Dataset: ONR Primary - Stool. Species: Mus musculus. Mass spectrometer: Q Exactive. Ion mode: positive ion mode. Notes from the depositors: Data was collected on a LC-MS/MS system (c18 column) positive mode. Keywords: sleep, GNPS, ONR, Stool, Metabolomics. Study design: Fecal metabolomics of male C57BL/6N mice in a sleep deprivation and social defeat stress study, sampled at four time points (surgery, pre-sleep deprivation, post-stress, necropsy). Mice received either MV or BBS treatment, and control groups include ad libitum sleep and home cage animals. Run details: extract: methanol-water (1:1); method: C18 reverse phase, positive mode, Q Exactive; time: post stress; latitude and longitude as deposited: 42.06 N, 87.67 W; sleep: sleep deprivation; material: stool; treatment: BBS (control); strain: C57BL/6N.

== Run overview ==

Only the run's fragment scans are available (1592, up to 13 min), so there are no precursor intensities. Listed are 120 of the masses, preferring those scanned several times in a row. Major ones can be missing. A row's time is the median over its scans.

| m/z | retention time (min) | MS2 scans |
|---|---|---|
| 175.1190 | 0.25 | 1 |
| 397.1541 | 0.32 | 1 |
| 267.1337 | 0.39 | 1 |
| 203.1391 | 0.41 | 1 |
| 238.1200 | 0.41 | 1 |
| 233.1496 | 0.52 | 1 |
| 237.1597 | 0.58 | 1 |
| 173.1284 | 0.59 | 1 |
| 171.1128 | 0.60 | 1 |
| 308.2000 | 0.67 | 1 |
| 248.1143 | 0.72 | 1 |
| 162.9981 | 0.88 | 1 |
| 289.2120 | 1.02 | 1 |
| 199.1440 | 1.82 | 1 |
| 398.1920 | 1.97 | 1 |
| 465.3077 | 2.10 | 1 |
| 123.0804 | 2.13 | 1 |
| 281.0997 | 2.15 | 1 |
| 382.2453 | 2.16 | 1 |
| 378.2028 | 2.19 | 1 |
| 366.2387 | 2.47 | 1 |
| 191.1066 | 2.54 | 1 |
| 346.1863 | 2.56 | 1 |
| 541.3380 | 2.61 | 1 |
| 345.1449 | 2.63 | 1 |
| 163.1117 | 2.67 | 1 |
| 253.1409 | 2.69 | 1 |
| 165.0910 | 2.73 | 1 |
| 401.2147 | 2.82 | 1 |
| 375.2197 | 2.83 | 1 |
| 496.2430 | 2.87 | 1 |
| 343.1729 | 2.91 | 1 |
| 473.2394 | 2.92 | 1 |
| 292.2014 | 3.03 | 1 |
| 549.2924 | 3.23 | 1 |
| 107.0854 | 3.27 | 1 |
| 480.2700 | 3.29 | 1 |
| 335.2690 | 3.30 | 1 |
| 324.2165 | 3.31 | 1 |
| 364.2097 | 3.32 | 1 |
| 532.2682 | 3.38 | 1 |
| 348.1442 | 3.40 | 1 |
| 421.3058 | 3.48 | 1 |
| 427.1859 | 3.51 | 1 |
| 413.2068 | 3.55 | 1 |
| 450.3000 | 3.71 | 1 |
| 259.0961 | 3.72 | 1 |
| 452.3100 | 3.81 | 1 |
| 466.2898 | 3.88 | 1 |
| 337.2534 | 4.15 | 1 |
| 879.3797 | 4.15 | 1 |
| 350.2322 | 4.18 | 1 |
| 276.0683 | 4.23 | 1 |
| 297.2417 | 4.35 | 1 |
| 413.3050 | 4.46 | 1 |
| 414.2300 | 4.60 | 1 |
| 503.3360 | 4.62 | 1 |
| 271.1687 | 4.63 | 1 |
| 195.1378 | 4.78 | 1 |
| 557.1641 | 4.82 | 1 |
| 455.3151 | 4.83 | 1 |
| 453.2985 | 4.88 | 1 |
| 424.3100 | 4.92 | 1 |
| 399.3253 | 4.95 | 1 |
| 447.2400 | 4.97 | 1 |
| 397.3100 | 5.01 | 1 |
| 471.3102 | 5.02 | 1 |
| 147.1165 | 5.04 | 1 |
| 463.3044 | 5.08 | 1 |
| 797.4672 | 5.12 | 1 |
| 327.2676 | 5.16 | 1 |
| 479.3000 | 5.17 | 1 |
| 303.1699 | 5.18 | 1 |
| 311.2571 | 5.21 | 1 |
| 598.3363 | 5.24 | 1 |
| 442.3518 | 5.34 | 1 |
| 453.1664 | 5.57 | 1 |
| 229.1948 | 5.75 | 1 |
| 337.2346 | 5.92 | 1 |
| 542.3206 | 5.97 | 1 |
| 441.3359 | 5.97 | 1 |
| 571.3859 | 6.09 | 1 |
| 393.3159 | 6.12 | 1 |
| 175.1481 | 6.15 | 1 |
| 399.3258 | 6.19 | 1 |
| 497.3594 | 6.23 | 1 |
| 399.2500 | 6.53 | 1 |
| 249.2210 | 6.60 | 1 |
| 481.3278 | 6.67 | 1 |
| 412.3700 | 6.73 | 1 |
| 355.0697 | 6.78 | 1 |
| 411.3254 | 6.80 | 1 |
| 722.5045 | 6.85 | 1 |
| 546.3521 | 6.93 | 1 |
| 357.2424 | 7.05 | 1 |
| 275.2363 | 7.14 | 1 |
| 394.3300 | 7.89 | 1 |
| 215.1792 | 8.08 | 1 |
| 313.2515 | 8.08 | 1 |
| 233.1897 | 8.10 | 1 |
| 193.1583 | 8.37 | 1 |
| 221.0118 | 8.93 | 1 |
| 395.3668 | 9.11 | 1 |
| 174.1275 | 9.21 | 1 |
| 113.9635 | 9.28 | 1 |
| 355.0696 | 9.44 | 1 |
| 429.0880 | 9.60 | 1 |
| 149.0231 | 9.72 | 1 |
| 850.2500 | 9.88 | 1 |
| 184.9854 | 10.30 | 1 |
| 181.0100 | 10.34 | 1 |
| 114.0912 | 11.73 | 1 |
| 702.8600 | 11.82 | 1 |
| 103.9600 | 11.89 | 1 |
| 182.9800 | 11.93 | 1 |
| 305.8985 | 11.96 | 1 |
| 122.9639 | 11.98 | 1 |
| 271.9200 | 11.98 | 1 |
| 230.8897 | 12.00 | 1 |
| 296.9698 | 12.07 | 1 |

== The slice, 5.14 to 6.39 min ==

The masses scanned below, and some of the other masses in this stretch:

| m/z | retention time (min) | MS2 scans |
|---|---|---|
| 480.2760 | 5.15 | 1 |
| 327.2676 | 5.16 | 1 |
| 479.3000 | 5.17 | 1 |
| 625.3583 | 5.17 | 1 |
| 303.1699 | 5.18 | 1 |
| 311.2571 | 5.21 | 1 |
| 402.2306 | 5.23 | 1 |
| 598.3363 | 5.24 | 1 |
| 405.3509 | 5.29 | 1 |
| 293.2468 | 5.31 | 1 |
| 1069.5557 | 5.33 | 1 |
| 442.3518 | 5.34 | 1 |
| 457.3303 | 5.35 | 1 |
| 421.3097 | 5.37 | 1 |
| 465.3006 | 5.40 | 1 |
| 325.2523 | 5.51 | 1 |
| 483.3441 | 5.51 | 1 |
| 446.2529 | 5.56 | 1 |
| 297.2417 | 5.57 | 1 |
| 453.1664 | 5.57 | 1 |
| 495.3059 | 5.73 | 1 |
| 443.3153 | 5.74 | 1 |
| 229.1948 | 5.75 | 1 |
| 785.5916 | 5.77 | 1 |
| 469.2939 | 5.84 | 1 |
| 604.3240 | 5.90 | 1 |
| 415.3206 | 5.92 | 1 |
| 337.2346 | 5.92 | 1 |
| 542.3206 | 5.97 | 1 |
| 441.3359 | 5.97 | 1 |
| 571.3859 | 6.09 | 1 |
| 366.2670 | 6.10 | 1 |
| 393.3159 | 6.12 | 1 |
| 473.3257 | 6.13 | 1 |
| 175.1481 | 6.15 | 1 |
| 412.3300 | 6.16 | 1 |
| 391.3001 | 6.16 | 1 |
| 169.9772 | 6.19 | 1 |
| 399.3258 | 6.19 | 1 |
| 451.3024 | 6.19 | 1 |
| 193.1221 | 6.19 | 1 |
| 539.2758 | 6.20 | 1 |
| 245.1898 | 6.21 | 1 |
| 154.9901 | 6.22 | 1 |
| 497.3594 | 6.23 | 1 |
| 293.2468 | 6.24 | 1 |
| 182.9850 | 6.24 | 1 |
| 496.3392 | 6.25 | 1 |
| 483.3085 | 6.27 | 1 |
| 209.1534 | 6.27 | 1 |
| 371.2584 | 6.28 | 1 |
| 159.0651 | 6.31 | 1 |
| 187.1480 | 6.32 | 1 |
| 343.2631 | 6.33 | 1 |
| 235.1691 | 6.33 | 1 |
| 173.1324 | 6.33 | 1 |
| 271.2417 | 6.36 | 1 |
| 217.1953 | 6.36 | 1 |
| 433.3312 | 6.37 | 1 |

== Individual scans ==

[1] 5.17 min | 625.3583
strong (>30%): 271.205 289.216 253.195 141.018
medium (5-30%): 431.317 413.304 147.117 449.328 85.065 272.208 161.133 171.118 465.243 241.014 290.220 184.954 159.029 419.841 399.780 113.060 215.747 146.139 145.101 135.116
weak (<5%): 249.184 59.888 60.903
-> Likely formula C33H52O11 ([M+H]+, ion C33H53O11+). Confidence 0.98. Class: Steroids and steroid derivatives.
Peak formulas, by exact mass:
- 85.065: C5H9O+
- 113.060: C6H9O2+
- 135.116: C10H15+
- 141.018: C6H5O4+
- 145.101: C11H13+
- 147.117: C11H15+
- 159.029: C6H7O5+
- 249.184: C16H25O2+
- 253.195: C19H25+
- 271.205: C19H27O+
- 289.216: C19H29O2+
- 413.304: C27H41O3+
- 431.317: C27H43O4+
- 449.328: C27H45O5+

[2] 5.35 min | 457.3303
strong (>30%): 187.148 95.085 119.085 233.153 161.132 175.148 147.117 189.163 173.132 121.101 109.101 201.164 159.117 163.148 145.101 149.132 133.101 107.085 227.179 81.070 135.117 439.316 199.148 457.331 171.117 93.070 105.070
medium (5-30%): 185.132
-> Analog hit: Platanic acid | CC(=O)C1CCC2(C(=O)O)CCC3(C)C(CCC4C5(C)CCC(O)C(C)(C)C5CCC43C)C12 | [M+H]+ | delta -2.0157 | -H2. Ion C29H45O4+, neutral C29H44O4. Probably two fewer hydrogens (one more ring or double bond); the site is not known. The scaffold is a hypothesis.
Peak formulas, by exact mass:
- 81.070: C6H9+
- 93.070: C7H9+
- 95.085: C7H11+
- 105.070: C8H9+
- 107.085: C8H11+
- 109.101: C8H13+
- 119.085: C9H11+
- 121.101: C9H13+
- 133.101: C10H13+
- 135.117: C10H15+
- 145.101: C11H13+
- 147.117: C11H15+
- 149.132: C11H17+
- 159.117: C12H15+
- 161.132: C12H17+
- 163.148: C12H19+
- 171.117: C13H15+
- 173.132: C13H17+
- 175.148: C13H19+
- 185.132: C14H17+
- 187.148: C14H19+
- 189.163: C14H21+
- 199.148: C15H19+
- 201.164: C15H21+
- 233.153: C15H21O2+
- 457.331: precursor

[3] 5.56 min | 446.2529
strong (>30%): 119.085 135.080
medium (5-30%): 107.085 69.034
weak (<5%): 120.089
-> Likely formula C25H32O6 ([M+NH4]+, ion C25H36NO6+). Confidence 0.90.
Peak formulas, by exact mass:
- 69.034: C4H5O+
- 107.085: C8H11+
- 119.085: C9H11+
- 135.080: C9H11O+
Chance of each structure for C25H32O6 [M+NH4]+:
- Cc1ccc(C2OC(C(O)CO)C3OC(c4ccc(C)c(C)c4)OC(C)C3O2)cc1C 0.13
- Cc1ccc(C2OC3COC(c4ccc(C(C)C)cc4)OC3C(C(O)CO)O2)cc1C 0.09
- Cc1ccc(C2OCC3OC(c4ccc(C(C)C)cc4)OC(C(O)CO)C3O2)cc1C 0.05
- something else 0.73

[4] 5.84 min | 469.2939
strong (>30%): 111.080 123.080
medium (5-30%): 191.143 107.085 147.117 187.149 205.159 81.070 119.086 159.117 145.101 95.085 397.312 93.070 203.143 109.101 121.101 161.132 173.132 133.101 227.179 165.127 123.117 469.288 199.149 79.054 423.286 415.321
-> Ion formula C29H41O5+; adduct and structure open. Confidence 0.99.
Peak formulas, by exact mass:
- 79.054: C6H7+
- 81.070: C6H9+
- 93.070: C7H9+
- 95.085: C7H11+
- 107.085: C8H11+
- 109.101: C8H13+
- 111.080: C7H11O+
- 119.086: C9H11+
- 121.101: C9H13+
- 123.080: C8H11O+
- 123.117: C9H15+
- 133.101: C10H13+
- 145.101: C11H13+
- 147.117: C11H15+
- 159.117: C12H15+
- 161.132: C12H17+
- 165.127: C11H17O+
- 173.132: C13H17+
- 187.149: C14H19+
- 191.143: C13H19O+
- 199.149: C15H19+
- 203.143: C14H19O+
- 205.159: C14H21O+
- 227.179: C17H23+

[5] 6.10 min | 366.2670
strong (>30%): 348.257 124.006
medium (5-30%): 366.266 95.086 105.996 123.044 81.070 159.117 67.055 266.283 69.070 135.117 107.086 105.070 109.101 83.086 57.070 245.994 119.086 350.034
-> Likely formula C18H39NO4S ([M+H]+, ion C18H40NO4S+). Confidence 0.95. Class: Organic sulfonic acids and derivatives.
Peak formulas, by exact mass:
- 57.070: C4H9+
- 67.055: C5H7+
- 69.070: C5H9+
- 81.070: C6H9+
- 83.086: C6H11+
- 95.086: C7H11+
- 105.070: C8H9+
- 105.996: C2H4NO2S+
- 107.086: C8H11+
- 109.101: C8H13+
- 119.086: C9H11+
- 123.044: C7H7O2+
- 124.006: C2H6NO3S+
- 135.117: C10H15+
- 159.117: C12H15+
- 266.283: C18H36N+
- 348.257: C18H38NO3S+
- 366.266: precursor
Chance of each structure for C18H39NO4S [M+H]+:
- 2-amino-3-hydroxy-octadecane-1-sulfonate, CCCCCCCCCCCCCCCC(O)C(N)CS(=O)(=O)O 0.49
- something else 0.51

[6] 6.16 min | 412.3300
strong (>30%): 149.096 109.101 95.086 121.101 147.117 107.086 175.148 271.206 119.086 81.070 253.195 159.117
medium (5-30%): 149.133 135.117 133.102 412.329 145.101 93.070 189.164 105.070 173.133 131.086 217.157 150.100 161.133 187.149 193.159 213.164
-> Fragments with one fitting formula: 173.133 C13H17+, 161.133 C12H17+, 159.117 C12H15+, 149.133 C11H17+, 149.096 C10H13O+, 147.117 C11H15+, 145.101 C11H13+, 135.117 C10H15+, 133.102 C10H13+, 131.086 C10H11+, 121.101 C9H13+, 119.086 C9H11+, 109.101 C8H13+, 107.086 C8H11+, 105.070 C8H9+, 95.086 C7H11+, 93.070 C7H9+, 81.070 C6H9+.

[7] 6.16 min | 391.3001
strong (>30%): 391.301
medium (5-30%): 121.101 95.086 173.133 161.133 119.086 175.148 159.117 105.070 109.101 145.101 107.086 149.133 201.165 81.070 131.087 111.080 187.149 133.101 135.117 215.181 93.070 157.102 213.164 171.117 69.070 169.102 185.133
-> Best ion formula, uncertain: C28H39O+. This scan alone may not settle the call. Confidence 0.68.
Peak formulas, by exact mass:
- 69.070: C5H9+
- 81.070: C6H9+
- 93.070: C7H9+
- 95.086: C7H11+
- 105.070: C8H9+
- 107.086: C8H11+
- 109.101: C8H13+
- 111.080: C7H11O+
- 119.086: C9H11+
- 121.101: C9H13+
- 133.101: C10H13+
- 135.117: C10H15+
- 145.101: C11H13+
- 149.133: C11H17+
- 157.102: C12H13+
- 159.117: C12H15+
- 161.133: C12H17+
- 169.102: C13H13+
- 171.117: C13H15+
- 173.133: C13H17+
- 175.148: C13H19+
- 185.133: C14H17+
- 213.164: C16H21+
- 391.301: precursor

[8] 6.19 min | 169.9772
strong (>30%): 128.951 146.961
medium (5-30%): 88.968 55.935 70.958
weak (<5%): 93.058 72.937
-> Reads as inorganic or metal-containing ion. Confidence 0.80.

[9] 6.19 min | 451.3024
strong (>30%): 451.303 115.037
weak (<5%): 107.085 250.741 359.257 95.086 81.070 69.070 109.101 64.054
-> Likely formula C24H44O6 ([M+Na]+, ion C24H44NaO6+). Confidence 0.76.
Peak formulas, by exact mass:
- 69.070: C5H9+
- 81.070: C6H9+
- 95.086: C7H11+
- 107.085: C8H11+
- 109.101: C8H13+
- 115.037: C3H8NaO3+
- 451.303: precursor

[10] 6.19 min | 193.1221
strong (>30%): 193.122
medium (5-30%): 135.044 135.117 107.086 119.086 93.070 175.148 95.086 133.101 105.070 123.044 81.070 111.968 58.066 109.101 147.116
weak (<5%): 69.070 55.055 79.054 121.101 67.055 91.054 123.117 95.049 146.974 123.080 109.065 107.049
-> Likely formula C12H16O2 ([M+H]+, ion C12H17O2+). Confidence 0.87.
Peak formulas, by exact mass:
- 55.055: C4H7+
- 67.055: C5H7+
- 69.070: C5H9+
- 79.054: C6H7+
- 81.070: C6H9+
- 91.054: C7H7+
- 93.070: C7H9+
- 95.049: C6H7O+
- 95.086: C7H11+
- 105.070: C8H9+
- 107.049: C7H7O+
- 107.086: C8H11+
- 109.065: C7H9O+
- 109.101: C8H13+
- 119.086: C9H11+
- 121.101: C9H13+
- 123.044: C7H7O2+
- 123.080: C8H11O+
- 123.117: C9H15+
- 133.101: C10H13+
- 135.044: C8H7O2+
- 135.117: C10H15+
- 147.116: C11H15+
- 193.122: precursor

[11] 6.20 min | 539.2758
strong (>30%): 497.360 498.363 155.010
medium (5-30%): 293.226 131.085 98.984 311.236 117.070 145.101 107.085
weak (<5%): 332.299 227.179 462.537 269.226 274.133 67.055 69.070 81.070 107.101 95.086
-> Fragments with one fitting formula: 145.101 C11H13+, 131.085 C10H11+, 117.070 C9H9+, 107.085 C8H11+.

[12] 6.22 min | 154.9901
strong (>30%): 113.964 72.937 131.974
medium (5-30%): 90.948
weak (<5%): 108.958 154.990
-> Reads as inorganic or metal-containing ion. Confidence 0.80.

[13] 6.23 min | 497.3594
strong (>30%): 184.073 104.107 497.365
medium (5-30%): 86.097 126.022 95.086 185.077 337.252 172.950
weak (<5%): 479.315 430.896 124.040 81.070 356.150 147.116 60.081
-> Fragments with one fitting formula: 104.107 C5H14NO+, 95.086 C7H11+, 86.097 C5H12N+.

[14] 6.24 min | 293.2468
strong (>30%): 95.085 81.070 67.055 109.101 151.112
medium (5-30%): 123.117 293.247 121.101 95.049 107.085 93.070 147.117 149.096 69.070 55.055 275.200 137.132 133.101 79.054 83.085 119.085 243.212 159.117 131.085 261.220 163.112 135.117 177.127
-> A weak lead: FA 18:3 methyl ester, C19H32O2, [M+H]+. Confidence 0.84.
Peak formulas, by exact mass:
- 55.055: C4H7+
- 67.055: C5H7+
- 69.070: C5H9+
- 79.054: C6H7+
- 81.070: C6H9+
- 83.085: C6H11+
- 93.070: C7H9+
- 95.049: C6H7O+
- 95.085: C7H11+
- 107.085: C8H11+
- 109.101: C8H13+
- 119.085: C9H11+
- 121.101: C9H13+
- 123.117: C9H15+
- 131.085: C10H11+
- 133.101: C10H13+
- 135.117: C10H15+
- 137.132: C10H17+
- 147.117: C11H15+
- 149.096: C10H13O+
- 151.112: C10H15O+
- 159.117: C12H15+
- 163.112: C11H15O+
- 177.127: C12H17O+
- 243.212: C18H27+
- 293.247: precursor

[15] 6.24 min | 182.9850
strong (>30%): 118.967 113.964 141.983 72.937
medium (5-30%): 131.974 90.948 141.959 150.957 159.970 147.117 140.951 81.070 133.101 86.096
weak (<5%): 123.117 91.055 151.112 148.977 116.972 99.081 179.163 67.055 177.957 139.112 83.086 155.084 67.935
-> Reads as inorganic or metal-containing ion. Confidence 0.80.

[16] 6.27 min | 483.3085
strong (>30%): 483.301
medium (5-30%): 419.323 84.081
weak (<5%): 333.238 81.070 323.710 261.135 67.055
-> Fragments with one fitting formula: 84.081 C5H10N+, 81.070 C6H9+, 67.055 C5H7+.

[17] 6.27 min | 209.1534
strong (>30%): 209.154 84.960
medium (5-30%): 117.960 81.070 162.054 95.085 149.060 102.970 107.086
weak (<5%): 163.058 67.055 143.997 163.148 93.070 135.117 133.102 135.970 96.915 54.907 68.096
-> Ion formula C13H21O2+; adduct and structure open. This scan alone may not settle the call.

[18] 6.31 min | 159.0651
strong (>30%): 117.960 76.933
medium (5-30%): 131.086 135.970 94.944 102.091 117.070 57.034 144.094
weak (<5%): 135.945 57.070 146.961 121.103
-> Reads as inorganic or metal-containing ion. This scan alone may not settle the call. Confidence 0.78.

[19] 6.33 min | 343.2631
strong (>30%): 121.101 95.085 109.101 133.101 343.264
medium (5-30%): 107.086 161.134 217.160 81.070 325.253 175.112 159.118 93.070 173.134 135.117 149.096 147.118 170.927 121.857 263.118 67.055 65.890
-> Best ion formula, uncertain: C23H35O2+. Confidence 0.69.
Peak formulas, by exact mass:
- 67.055: C5H7+
- 81.070: C6H9+
- 93.070: C7H9+
- 95.085: C7H11+
- 107.086: C8H11+
- 109.101: C8H13+
- 121.101: C9H13+
- 133.101: C10H13+
- 135.117: C10H15+
- 147.118: C11H15+
- 149.096: C10H13O+
- 159.118: C12H15+
- 175.112: C12H15O+
- 325.253: C23H33O+
- 343.264: precursor
Chance of each structure for C23H34O2 [M+H]+:
- C=C1C=C2C(C)CC3C(CCC4(C)C3CCC4(O)C(C)=O)C2(C)CC1 0.07
- C=C1C(=CC=C2CCCC3(C)C2CCC3C(C)C=O)CC(O)CC1C 0.06
- C=CC1=CCC2C3CCC4CC(OC(C)=O)CCC4(C)C3CCC12C 0.04
- something else 0.83

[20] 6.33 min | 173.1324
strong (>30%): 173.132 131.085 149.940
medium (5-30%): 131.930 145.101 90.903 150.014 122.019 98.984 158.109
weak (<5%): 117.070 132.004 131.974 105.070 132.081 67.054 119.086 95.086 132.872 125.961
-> Ion formula C13H17+; adduct and structure open.

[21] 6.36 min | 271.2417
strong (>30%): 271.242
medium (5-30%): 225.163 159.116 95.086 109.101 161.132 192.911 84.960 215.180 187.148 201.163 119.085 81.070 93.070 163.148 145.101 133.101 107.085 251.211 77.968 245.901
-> Best ion formula, uncertain: C20H31+. Confidence 0.80.
Peak formulas, by exact mass:
- 81.070: C6H9+
- 93.070: C7H9+
- 95.086: C7H11+
- 107.085: C8H11+
- 109.101: C8H13+
- 119.085: C9H11+
- 133.101: C10H13+
- 145.101: C11H13+
- 159.116: C12H15+
- 161.132: C12H17+
- 163.148: C12H19+
- 187.148: C14H19+
- 201.163: C15H21+
- 215.180: C16H23+
- 271.242: precursor
Chance of each structure:
- C=CC1(C)CC=C2C(C=CC3C(C)(C)CCCC23C)C1 as [M+H]+ 0.08
- Pachydictyol A, C=C1CCC(C(C)CCC=C(C)C)C(O)C2C(C)=CCC12 as [M+H-H2O]+ 0.07
- C=CC1=C(C=C(C)C(C)C)C=CC2C(C)CCCC12C as [M+H]+ 0.05
- something else 0.80

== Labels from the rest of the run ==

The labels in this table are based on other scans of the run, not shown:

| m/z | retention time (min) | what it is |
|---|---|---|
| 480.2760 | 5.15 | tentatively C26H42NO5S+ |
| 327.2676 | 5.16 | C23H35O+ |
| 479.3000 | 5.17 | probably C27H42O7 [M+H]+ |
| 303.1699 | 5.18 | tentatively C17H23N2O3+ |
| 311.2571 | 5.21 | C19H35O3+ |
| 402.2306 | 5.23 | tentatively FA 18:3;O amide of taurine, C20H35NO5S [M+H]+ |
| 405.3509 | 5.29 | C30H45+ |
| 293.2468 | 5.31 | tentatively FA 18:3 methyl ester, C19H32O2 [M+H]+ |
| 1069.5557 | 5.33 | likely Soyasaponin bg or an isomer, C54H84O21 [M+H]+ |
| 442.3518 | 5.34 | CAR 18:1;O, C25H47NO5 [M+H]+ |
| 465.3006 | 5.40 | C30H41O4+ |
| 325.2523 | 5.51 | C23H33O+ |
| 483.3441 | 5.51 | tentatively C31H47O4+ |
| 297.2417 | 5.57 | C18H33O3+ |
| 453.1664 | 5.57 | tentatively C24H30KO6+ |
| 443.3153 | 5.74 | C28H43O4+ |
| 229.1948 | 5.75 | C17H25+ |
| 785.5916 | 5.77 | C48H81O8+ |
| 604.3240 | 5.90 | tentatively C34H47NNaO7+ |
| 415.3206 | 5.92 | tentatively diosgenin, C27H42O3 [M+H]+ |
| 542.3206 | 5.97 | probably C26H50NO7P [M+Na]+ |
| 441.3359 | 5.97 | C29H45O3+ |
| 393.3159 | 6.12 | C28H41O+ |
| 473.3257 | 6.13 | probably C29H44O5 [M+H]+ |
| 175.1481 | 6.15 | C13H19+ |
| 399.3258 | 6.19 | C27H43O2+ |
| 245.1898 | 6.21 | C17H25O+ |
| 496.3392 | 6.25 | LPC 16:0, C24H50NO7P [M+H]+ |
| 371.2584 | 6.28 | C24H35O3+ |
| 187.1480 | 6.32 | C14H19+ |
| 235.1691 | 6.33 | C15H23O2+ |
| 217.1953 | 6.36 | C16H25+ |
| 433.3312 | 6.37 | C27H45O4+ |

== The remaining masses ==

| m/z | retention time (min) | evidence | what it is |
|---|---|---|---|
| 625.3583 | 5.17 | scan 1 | probably C33H52O11 [M+H]+ |
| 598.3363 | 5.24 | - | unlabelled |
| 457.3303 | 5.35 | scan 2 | probably C29H44O4 [M+H]+ |
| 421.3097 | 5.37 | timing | probably [M+H-2H2O]+ of the molecule that gives 457.3303 (C29H44O4) |
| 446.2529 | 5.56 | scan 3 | probably C25H32O6 [M+NH4]+ |
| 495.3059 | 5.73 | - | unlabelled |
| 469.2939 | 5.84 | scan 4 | C29H41O5+ |
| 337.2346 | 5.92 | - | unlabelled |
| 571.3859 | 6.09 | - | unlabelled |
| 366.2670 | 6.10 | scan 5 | probably C18H39NO4S [M+H]+ |
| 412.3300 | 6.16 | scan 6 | unlabelled |
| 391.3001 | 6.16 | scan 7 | tentatively C28H39O+ |
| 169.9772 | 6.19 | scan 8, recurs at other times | probably an inorganic or metal-containing ion (perhaps background, or a peak's tail) |
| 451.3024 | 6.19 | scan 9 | probably C24H44O6 [M+Na]+ |
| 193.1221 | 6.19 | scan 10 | probably C12H16O2 [M+H]+ |
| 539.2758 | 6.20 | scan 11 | unlabelled |
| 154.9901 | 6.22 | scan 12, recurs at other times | probably an inorganic or metal-containing ion (perhaps background, or a peak's tail) |
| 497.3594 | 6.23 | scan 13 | unlabelled |
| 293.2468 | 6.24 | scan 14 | tentatively FA 18:3 methyl ester, C19H32O2 [M+H]+ |
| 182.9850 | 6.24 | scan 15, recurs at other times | probably an inorganic or metal-containing ion (perhaps background, or a peak's tail) |
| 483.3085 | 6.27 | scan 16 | unlabelled |
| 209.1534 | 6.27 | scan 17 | probably C13H21O2+ |
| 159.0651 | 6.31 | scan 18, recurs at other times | probably an inorganic or metal-containing ion (perhaps background, or a peak's tail) |
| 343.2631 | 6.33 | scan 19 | tentatively C23H35O2+ |
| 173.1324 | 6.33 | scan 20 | probably C13H17+ |
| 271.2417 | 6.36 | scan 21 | tentatively C20H31+ |

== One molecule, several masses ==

- At 5.35 min, 2 masses probably come from one molecule, C29H44O4: 457.3303 [M+H]+ and 421.3097 [M+H-2H2O]+.